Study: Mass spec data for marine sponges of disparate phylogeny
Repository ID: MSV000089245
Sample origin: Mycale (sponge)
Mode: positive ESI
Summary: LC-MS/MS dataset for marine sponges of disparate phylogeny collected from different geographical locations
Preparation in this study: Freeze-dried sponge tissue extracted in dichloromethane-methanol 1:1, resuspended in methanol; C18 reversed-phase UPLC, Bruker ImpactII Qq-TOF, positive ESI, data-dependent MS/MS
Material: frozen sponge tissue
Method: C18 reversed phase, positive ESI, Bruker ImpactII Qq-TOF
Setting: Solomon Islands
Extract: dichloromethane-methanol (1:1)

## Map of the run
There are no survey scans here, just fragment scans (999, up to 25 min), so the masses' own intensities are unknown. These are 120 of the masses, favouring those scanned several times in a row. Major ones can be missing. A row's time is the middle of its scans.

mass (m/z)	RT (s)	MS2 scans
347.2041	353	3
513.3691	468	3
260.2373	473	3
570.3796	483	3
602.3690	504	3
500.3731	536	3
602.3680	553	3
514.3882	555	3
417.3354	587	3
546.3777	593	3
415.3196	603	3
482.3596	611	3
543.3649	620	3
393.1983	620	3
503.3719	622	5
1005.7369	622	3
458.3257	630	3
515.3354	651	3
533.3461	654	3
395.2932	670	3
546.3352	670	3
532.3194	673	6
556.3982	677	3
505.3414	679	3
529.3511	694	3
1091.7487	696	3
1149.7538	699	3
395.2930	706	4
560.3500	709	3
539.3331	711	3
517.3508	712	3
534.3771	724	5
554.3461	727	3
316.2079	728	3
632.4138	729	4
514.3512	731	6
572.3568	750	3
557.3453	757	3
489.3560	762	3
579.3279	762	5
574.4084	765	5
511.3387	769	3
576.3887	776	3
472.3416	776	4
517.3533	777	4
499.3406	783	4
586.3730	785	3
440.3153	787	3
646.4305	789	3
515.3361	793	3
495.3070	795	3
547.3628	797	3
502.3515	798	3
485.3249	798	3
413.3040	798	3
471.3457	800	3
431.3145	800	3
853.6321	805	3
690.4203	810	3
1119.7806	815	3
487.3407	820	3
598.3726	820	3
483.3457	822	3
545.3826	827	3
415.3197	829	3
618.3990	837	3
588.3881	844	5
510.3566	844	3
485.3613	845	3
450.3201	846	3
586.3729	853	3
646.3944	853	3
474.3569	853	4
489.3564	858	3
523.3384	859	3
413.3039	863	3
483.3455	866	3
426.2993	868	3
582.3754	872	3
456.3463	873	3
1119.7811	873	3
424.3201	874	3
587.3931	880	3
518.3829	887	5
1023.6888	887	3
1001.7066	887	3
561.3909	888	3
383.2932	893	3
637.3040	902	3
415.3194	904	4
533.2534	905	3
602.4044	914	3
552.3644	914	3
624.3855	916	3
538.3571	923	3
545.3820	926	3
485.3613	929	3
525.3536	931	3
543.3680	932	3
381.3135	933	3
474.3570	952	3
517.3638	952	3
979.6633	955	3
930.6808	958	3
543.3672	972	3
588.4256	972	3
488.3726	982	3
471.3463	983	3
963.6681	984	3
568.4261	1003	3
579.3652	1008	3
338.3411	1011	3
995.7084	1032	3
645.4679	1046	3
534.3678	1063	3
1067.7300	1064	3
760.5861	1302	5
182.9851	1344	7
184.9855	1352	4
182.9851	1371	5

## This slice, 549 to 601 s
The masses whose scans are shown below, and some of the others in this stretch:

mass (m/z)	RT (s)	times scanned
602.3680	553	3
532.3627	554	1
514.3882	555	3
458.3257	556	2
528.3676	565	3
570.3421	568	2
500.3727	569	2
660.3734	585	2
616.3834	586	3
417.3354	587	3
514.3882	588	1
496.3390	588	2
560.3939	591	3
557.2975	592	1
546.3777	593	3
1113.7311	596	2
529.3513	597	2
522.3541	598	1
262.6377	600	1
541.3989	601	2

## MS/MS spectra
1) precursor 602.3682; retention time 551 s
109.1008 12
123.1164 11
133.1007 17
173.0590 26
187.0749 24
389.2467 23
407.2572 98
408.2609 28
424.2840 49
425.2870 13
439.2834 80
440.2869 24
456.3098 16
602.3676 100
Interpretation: Losses from the precursor: C6H10O4 to 456.3098. Low-mass fragments fit 133.1007 C10H13+, 109.1008 C8H13+.

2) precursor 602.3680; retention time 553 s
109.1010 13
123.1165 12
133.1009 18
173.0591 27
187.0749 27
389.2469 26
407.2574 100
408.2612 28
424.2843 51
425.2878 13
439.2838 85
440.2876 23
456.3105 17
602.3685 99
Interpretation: Losses from the precursor: C6H10O4 to 456.3105. Formula candidates: C34H52NO8+ 0.55. Assuming C34H52NO8+: fragments: 456.3105 C28H42NO4+, 439.2838 C28H39O4+, 424.2843 C27H38NO3+, 407.2574 C27H35O3+, 187.0749 C12H11O2+, 173.0591 C11H9O2+, 133.1009 C10H13+, 109.1010 C8H13+.

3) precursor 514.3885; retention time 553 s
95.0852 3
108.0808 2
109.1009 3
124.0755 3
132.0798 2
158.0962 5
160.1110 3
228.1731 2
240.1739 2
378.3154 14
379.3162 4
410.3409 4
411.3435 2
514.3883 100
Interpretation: C32H52NO4+; most likely C32H51NO4 as [M+H]+. No structure assigned. Confidence 0.83.
Fragment ions: 95.0852 C7H11+; 108.0808 C7H10N+; 109.1009 C8H13+; 124.0755 C7H10NO+; 132.0798 C9H10N+; 158.0962 C11H12N+; 160.1110 C11H14N+; 228.1731 C16H22N+; 240.1739 C17H22N+; 378.3154 C27H40N+ loss of C5H12O4; 410.3409 C28H44NO+ loss of C4H8O3; 514.3883 C32H52NO4+ precursor

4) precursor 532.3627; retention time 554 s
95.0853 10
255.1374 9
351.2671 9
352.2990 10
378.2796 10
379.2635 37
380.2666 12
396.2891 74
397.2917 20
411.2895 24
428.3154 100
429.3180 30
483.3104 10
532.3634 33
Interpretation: Losses from the precursor: C6H12O6 to 352.2990. Low-mass fragments fit 95.0853 C7H11+.

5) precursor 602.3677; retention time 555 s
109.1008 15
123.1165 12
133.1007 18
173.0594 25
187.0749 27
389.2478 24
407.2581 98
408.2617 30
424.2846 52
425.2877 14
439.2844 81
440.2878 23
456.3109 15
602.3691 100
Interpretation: Losses from the precursor: C6H10O4 to 456.3109. Low-mass fragments fit 133.1007 C10H13+, 109.1008 C8H13+. Formula candidates: C34H52NO8+ 0.48.

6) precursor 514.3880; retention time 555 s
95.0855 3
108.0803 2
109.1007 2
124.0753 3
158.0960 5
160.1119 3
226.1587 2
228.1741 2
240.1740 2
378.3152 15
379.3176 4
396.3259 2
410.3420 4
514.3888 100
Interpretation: C32H52NO4+; most likely C32H51NO4 as [M+H]+. No structure assigned. Confidence 0.83.
Fragment ions: 95.0855 C7H11+; 108.0803 C7H10N+; 109.1007 C8H13+; 124.0753 C7H10NO+; 158.0960 C11H12N+; 160.1119 C11H14N+; 226.1587 C16H20N+; 228.1741 C16H22N+; 240.1740 C17H22N+; 378.3152 C27H40N+ loss of C5H12O4; 396.3259 C27H42NO+ loss of C5H10O3; 410.3420 C28H44NO+ loss of C4H8O3; 514.3888 C32H52NO4+ precursor

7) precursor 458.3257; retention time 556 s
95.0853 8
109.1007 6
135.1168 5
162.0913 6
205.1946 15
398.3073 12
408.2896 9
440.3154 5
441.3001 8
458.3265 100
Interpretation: Composition C28H44NO4+; not identified further. Confidence 0.98.
Fragment ions: 95.0853 C7H11+; 109.1007 C8H13+; 162.0913 C10H12NO+; 398.3073 C26H40NO2+ loss of C2H4O2; 408.2896 C27H38NO2+; 440.3154 C28H42NO3+ loss of H2O; 441.3001 C28H41O4+ loss of NH3; 458.3265 C28H44NO4+ precursor

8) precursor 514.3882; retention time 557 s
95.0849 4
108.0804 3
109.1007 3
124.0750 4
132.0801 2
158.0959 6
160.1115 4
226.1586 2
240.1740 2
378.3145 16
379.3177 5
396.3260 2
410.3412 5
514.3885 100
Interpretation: C32H52NO4+; most likely C32H51NO4 as [M+H]+. No structure assigned. Confidence 0.83.
Fragment ions: 95.0849 C7H11+; 108.0804 C7H10N+; 109.1007 C8H13+; 124.0750 C7H10NO+; 132.0801 C9H10N+; 158.0959 C11H12N+; 160.1115 C11H14N+; 226.1586 C16H20N+; 240.1740 C17H22N+; 378.3145 C27H40N+ loss of C5H12O4; 396.3260 C27H42NO+ loss of C5H10O3; 410.3412 C28H44NO+ loss of C4H8O3; 514.3885 C32H52NO4+ precursor

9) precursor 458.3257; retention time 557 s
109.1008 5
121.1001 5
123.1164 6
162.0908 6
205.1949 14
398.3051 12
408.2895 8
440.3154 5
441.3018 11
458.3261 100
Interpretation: Composition C28H44NO4+; not identified further. Confidence 0.98.
Fragment ions: 109.1008 C8H13+; 162.0908 C10H12NO+; 398.3051 C26H40NO2+ loss of C2H4O2; 408.2895 C27H38NO2+; 440.3154 C28H42NO3+ loss of H2O; 441.3018 C28H41O4+ loss of NH3; 458.3261 C28H44NO4+ precursor

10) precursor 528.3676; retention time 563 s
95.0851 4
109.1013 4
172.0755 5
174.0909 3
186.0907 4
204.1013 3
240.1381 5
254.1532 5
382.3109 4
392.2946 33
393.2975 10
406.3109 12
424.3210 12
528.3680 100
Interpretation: C32H50NO5+; most likely C32H49NO5 as [M+H]+. No structure assigned. Confidence 0.93.
Fragment ions: 95.0851 C7H11+; 109.1013 C8H13+; 172.0755 C11H10NO+; 174.0909 C11H12NO+; 186.0907 C12H12NO+; 204.1013 C12H14NO2+; 240.1381 C16H18NO+; 254.1532 C17H20NO+; 382.3109 C26H40NO+ loss of C6H10O4; 392.2946 C27H38NO+ loss of C5H12O4; 406.3109 C28H40NO+ loss of C4H10O4; 424.3210 C28H42NO2+ loss of C4H8O3; 528.3680 C32H50NO5+ precursor

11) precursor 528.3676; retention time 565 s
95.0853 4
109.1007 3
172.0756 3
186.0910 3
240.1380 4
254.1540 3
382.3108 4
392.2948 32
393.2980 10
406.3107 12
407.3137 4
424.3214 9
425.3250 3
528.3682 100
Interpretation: C32H50NO5+; most likely C32H49NO5 as [M+H]+. No structure assigned. Confidence 0.92.
Fragment ions: 95.0853 C7H11+; 109.1007 C8H13+; 172.0756 C11H10NO+; 186.0910 C12H12NO+; 240.1380 C16H18NO+; 254.1540 C17H20NO+; 382.3108 C26H40NO+ loss of C6H10O4; 392.2948 C27H38NO+ loss of C5H12O4; 406.3107 C28H40NO+ loss of C4H10O4; 424.3214 C28H42NO2+ loss of C4H8O3; 528.3682 C32H50NO5+ precursor

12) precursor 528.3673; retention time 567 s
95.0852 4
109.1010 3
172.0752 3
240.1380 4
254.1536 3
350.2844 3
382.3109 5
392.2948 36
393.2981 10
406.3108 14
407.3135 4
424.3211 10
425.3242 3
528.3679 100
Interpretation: C32H50NO5+; most likely C32H49NO5 as [M+H]+. No structure assigned. Confidence 0.92.
Fragment ions: 95.0852 C7H11+; 109.1010 C8H13+; 172.0752 C11H10NO+; 240.1380 C16H18NO+; 254.1536 C17H20NO+; 350.2844 C25H36N+ loss of C7H14O5; 382.3109 C26H40NO+ loss of C6H10O4; 392.2948 C27H38NO+ loss of C5H12O4; 406.3108 C28H40NO+ loss of C4H10O4; 424.3211 C28H42NO2+ loss of C4H8O3; 528.3679 C32H50NO5+ precursor

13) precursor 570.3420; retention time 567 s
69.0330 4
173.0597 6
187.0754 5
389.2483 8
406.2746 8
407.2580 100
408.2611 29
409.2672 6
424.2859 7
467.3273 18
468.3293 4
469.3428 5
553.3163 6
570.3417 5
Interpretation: No annotation.

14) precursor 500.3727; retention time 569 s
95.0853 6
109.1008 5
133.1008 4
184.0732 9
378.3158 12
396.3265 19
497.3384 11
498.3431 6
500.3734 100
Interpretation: Low-mass fragments fit 133.1008 C10H13+, 109.1008 C8H13+, 95.0853 C7H11+.

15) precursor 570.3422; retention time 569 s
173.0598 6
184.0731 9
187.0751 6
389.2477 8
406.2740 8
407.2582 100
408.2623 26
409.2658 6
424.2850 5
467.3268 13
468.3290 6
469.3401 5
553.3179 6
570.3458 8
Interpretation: Unknown.

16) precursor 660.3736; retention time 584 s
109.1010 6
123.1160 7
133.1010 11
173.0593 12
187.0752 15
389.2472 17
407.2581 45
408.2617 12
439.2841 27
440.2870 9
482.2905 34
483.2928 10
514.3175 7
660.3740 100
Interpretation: Losses from the precursor: C6H10O4 to 514.3175. Low-mass fragments fit 133.1010 C10H13+, 109.1010 C8H13+. Formula candidates: C36H54NO10+ 0.16.

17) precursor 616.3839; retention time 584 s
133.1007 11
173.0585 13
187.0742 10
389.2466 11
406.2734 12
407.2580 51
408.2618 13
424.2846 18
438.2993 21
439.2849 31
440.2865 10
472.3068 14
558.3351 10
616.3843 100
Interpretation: Low-mass fragments fit 133.1007 C10H13+.

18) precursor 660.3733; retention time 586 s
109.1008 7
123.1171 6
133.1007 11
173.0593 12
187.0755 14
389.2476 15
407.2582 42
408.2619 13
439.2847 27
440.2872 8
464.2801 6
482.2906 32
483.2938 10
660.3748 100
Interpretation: Low-mass fragments fit 133.1007 C10H13+, 109.1008 C8H13+. Formula candidates: C36H54NO10+ 0.16.

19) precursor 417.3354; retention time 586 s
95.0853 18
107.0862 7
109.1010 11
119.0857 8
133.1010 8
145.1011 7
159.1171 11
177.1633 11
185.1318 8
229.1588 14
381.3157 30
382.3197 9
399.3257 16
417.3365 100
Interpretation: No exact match. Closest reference: 9-acetyl-17-hydroxy-10,14-dimethyl-20-oxahexacyclo[11.9.0.0<2,10>.0<4,9>.0<14, 19>.0<19,21>]docosane, CC(=O)C12CCCCC1CC1C3CC4OC45CC(O)CCC5(C)C3CCC12C ([M+H]+ 387.2894), shifted by +30.0470 (+C2H6). (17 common, 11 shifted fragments) Formula C27H44O3, [M+H]+. The scaffold is a hypothesis.
Fragment ions: 95.0853 C7H11+; 107.0862 C8H11+; 109.1010 C8H13+; 119.0857 C9H11+; 133.1010 C10H13+; 145.1011 C11H13+; 159.1171 C12H15+; 177.1633 C13H21+; 185.1318 C14H17+; 381.3157 C27H41O+ loss of 2 H2O; 399.3257 C27H43O2+ loss of H2O; 417.3365 C27H45O3+ precursor

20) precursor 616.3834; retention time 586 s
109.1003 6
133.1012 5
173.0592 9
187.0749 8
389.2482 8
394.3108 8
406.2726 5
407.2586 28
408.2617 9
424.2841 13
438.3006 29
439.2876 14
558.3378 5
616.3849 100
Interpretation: Low-mass fragments fit 133.1012 C10H13+.

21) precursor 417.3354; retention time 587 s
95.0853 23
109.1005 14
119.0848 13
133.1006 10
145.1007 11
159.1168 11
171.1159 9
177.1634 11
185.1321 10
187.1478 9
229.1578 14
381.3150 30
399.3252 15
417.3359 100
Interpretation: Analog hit: 15-ketocholestane | CC(C)CCCC(C)C1CC(=O)C2C3CCC4CC(O)CCC4(C)C3CCC12C | [M+H]+ | delta +13.9793 | +O -H2. 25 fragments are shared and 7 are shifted. That gives C27H44O3 ([M+H]+). The link is tentative.
Fragment ions: 95.0853 C7H11+; 109.1005 C8H13+; 119.0848 C9H11+; 133.1006 C10H13+; 145.1007 C11H13+; 159.1168 C12H15+; 171.1159 C13H15+; 185.1321 C14H17+; 187.1478 C14H19+; 229.1578 C16H21O+ loss of C11H24O2; 381.3150 C27H41O+ loss of 2 H2O; 399.3252 C27H43O2+ loss of H2O; 417.3359 C27H45O3+ precursor

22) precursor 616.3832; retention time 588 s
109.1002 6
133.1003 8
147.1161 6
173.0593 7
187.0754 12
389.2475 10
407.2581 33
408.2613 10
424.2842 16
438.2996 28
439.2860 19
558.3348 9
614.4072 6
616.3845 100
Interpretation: Low-mass fragments fit 147.1161 C11H15+.

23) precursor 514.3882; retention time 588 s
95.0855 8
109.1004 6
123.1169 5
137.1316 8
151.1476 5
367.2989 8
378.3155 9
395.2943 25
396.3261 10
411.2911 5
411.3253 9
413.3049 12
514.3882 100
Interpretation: Ion formula probably C32H52NO4+. Confidence 0.81.
Fragment ions: 95.0855 C7H11+; 109.1004 C8H13+; 367.2989 C26H39O+ loss of C6H13NO3; 378.3155 C27H40N+ loss of C5H12O4; 395.2943 C27H39O2+ loss of C5H13NO2; 396.3261 C27H42NO+ loss of C5H10O3; 411.3253 C28H43O2+ loss of C4H9NO2; 413.3049 C27H41O3+ loss of C5H11NO; 514.3882 C32H52NO4+ precursor

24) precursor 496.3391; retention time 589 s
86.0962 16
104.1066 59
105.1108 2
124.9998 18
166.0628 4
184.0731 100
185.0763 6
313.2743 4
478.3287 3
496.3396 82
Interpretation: [M+H]+ of LPC 16:0, C24H50NO7P (rule-based lipid annotation).
Fragment ions: 86.0962 C5H12N+; 104.1066 C5H14NO+; 124.9998 C2H6O4P+; 166.0628 C5H13NO3P+; 184.0731 C5H15NO4P+; 496.3396 C24H51NO7P+ precursor

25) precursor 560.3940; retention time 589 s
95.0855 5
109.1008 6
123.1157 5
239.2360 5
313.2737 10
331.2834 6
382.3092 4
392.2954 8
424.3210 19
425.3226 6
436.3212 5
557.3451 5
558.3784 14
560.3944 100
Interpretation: Low-mass fragments fit 109.1008 C8H13+, 95.0855 C7H11+.

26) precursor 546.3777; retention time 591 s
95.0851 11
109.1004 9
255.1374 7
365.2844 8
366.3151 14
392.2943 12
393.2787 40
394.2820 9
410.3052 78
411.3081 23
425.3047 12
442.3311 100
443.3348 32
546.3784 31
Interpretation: C32H52NO6+; most likely C32H51NO6 as [M+H]+. No structure assigned. A better scan would help confirm this. Confidence 0.77.
Fragment ions: 95.0851 C7H11+; 109.1004 C8H13+; 255.1374 C17H19O2+; 365.2844 C26H37O+ loss of C6H15NO5; 366.3151 C26H40N+ loss of C6H12O6; 410.3052 C27H40NO2+ loss of C5H12O4; 425.3047 C28H41O3+ loss of C4H11NO3; 442.3311 C28H44NO3+ loss of C4H8O3; 546.3784 C32H52NO6+ precursor

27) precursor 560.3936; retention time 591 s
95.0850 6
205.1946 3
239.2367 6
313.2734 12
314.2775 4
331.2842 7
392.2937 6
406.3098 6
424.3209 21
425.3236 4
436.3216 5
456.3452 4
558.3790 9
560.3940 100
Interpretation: Low-mass fragments fit 95.0850 C7H11+.

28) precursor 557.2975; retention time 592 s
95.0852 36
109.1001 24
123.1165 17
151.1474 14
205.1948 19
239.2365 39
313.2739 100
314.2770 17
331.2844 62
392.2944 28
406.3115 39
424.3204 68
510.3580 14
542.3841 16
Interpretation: A weak lead: SQMG 16:0, C25H48O11S, [M+H]+. Confidence 0.54.
Fragment ions: 95.0852 C7H11+; 109.1001 C8H13+; 239.2365 C16H31O+; 313.2739 C19H37O3+; 331.2844 C19H39O4+

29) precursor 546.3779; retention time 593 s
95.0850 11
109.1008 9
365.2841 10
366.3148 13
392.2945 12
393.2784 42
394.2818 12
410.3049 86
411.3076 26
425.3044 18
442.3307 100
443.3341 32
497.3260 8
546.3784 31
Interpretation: C32H52NO6+; most likely C32H51NO6 as [M+H]+. No structure assigned. Confidence 0.80.
Fragment ions: 95.0850 C7H11+; 109.1008 C8H13+; 365.2841 C26H37O+ loss of C6H15NO5; 366.3148 C26H40N+ loss of C6H12O6; 410.3049 C27H40NO2+ loss of C5H12O4; 425.3044 C28H41O3+ loss of C4H11NO3; 442.3307 C28H44NO3+ loss of C4H8O3; 497.3260 C31H45O5+; 546.3784 C32H52NO6+ precursor

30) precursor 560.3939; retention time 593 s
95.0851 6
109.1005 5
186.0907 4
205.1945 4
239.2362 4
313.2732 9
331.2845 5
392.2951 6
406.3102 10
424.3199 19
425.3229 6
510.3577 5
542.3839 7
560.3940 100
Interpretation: Losses from the precursor: H2O to 542.3839. Low-mass fragments fit 109.1005 C8H13+, 95.0851 C7H11+.

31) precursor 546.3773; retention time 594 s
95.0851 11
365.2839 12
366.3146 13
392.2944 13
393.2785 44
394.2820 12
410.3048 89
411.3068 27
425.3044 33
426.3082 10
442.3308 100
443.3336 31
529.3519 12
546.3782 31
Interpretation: C32H52NO6+; most likely C32H51NO6 as [M+H]+. No structure assigned. A better scan would help confirm this. Confidence 0.77.
Fragment ions: 95.0851 C7H11+; 365.2839 C26H37O+ loss of C6H15NO5; 366.3146 C26H40N+ loss of C6H12O6; 410.3048 C27H40NO2+ loss of C5H12O4; 425.3044 C28H41O3+ loss of C4H11NO3; 442.3308 C28H44NO3+ loss of C4H8O3; 529.3519 C32H49O6+ loss of NH3; 546.3782 C32H52NO6+ precursor

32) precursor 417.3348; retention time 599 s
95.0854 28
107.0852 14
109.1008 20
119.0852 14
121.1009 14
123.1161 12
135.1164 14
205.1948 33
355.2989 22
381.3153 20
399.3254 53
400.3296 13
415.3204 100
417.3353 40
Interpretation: Composition C27H45O3+; not identified further. Confidence 0.99.
Fragment ions: 95.0854 C7H11+; 107.0852 C8H11+; 109.1008 C8H13+; 119.0852 C9H11+; 355.2989 C25H39O+ loss of C2H6O2; 381.3153 C27H41O+ loss of 2 H2O; 399.3254 C27H43O2+ loss of H2O; 417.3353 C27H45O3+ precursor

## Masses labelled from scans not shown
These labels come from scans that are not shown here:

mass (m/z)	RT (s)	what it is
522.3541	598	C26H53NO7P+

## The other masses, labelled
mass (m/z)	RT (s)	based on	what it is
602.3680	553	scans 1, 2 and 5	not assigned
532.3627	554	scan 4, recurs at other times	not assigned (perhaps background, or a peak's tail)
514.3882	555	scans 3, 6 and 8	probably C32H51NO4 [M+H]+
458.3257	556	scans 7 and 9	C28H44NO4+
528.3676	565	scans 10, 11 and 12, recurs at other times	probably C32H49NO5 [M+H]+ (perhaps background, or a peak's tail)
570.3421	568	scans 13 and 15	not assigned
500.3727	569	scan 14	not assigned
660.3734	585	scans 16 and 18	not assigned
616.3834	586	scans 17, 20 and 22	not assigned
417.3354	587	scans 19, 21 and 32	probably C27H44O3 [M+H]+
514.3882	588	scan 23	tentatively C32H52NO4+
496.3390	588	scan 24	LPC 16:0, C24H50NO7P [M+H]+
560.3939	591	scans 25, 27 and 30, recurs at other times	not assigned (perhaps background, or a peak's tail)
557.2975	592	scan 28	tentatively SQMG 16:0, C25H48O11S [M+H]+
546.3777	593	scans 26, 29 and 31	probably C32H51NO6 [M+H]+
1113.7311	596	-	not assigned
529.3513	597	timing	probably [M+H-NH3]+ of the molecule that gives 546.3777 (C32H51NO6)
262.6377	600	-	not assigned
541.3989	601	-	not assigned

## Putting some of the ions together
- At 593 s, 2 masses probably come from one molecule, C32H51NO6: 546.3777 [M+H]+ and 529.3513 [M+H-NH3]+.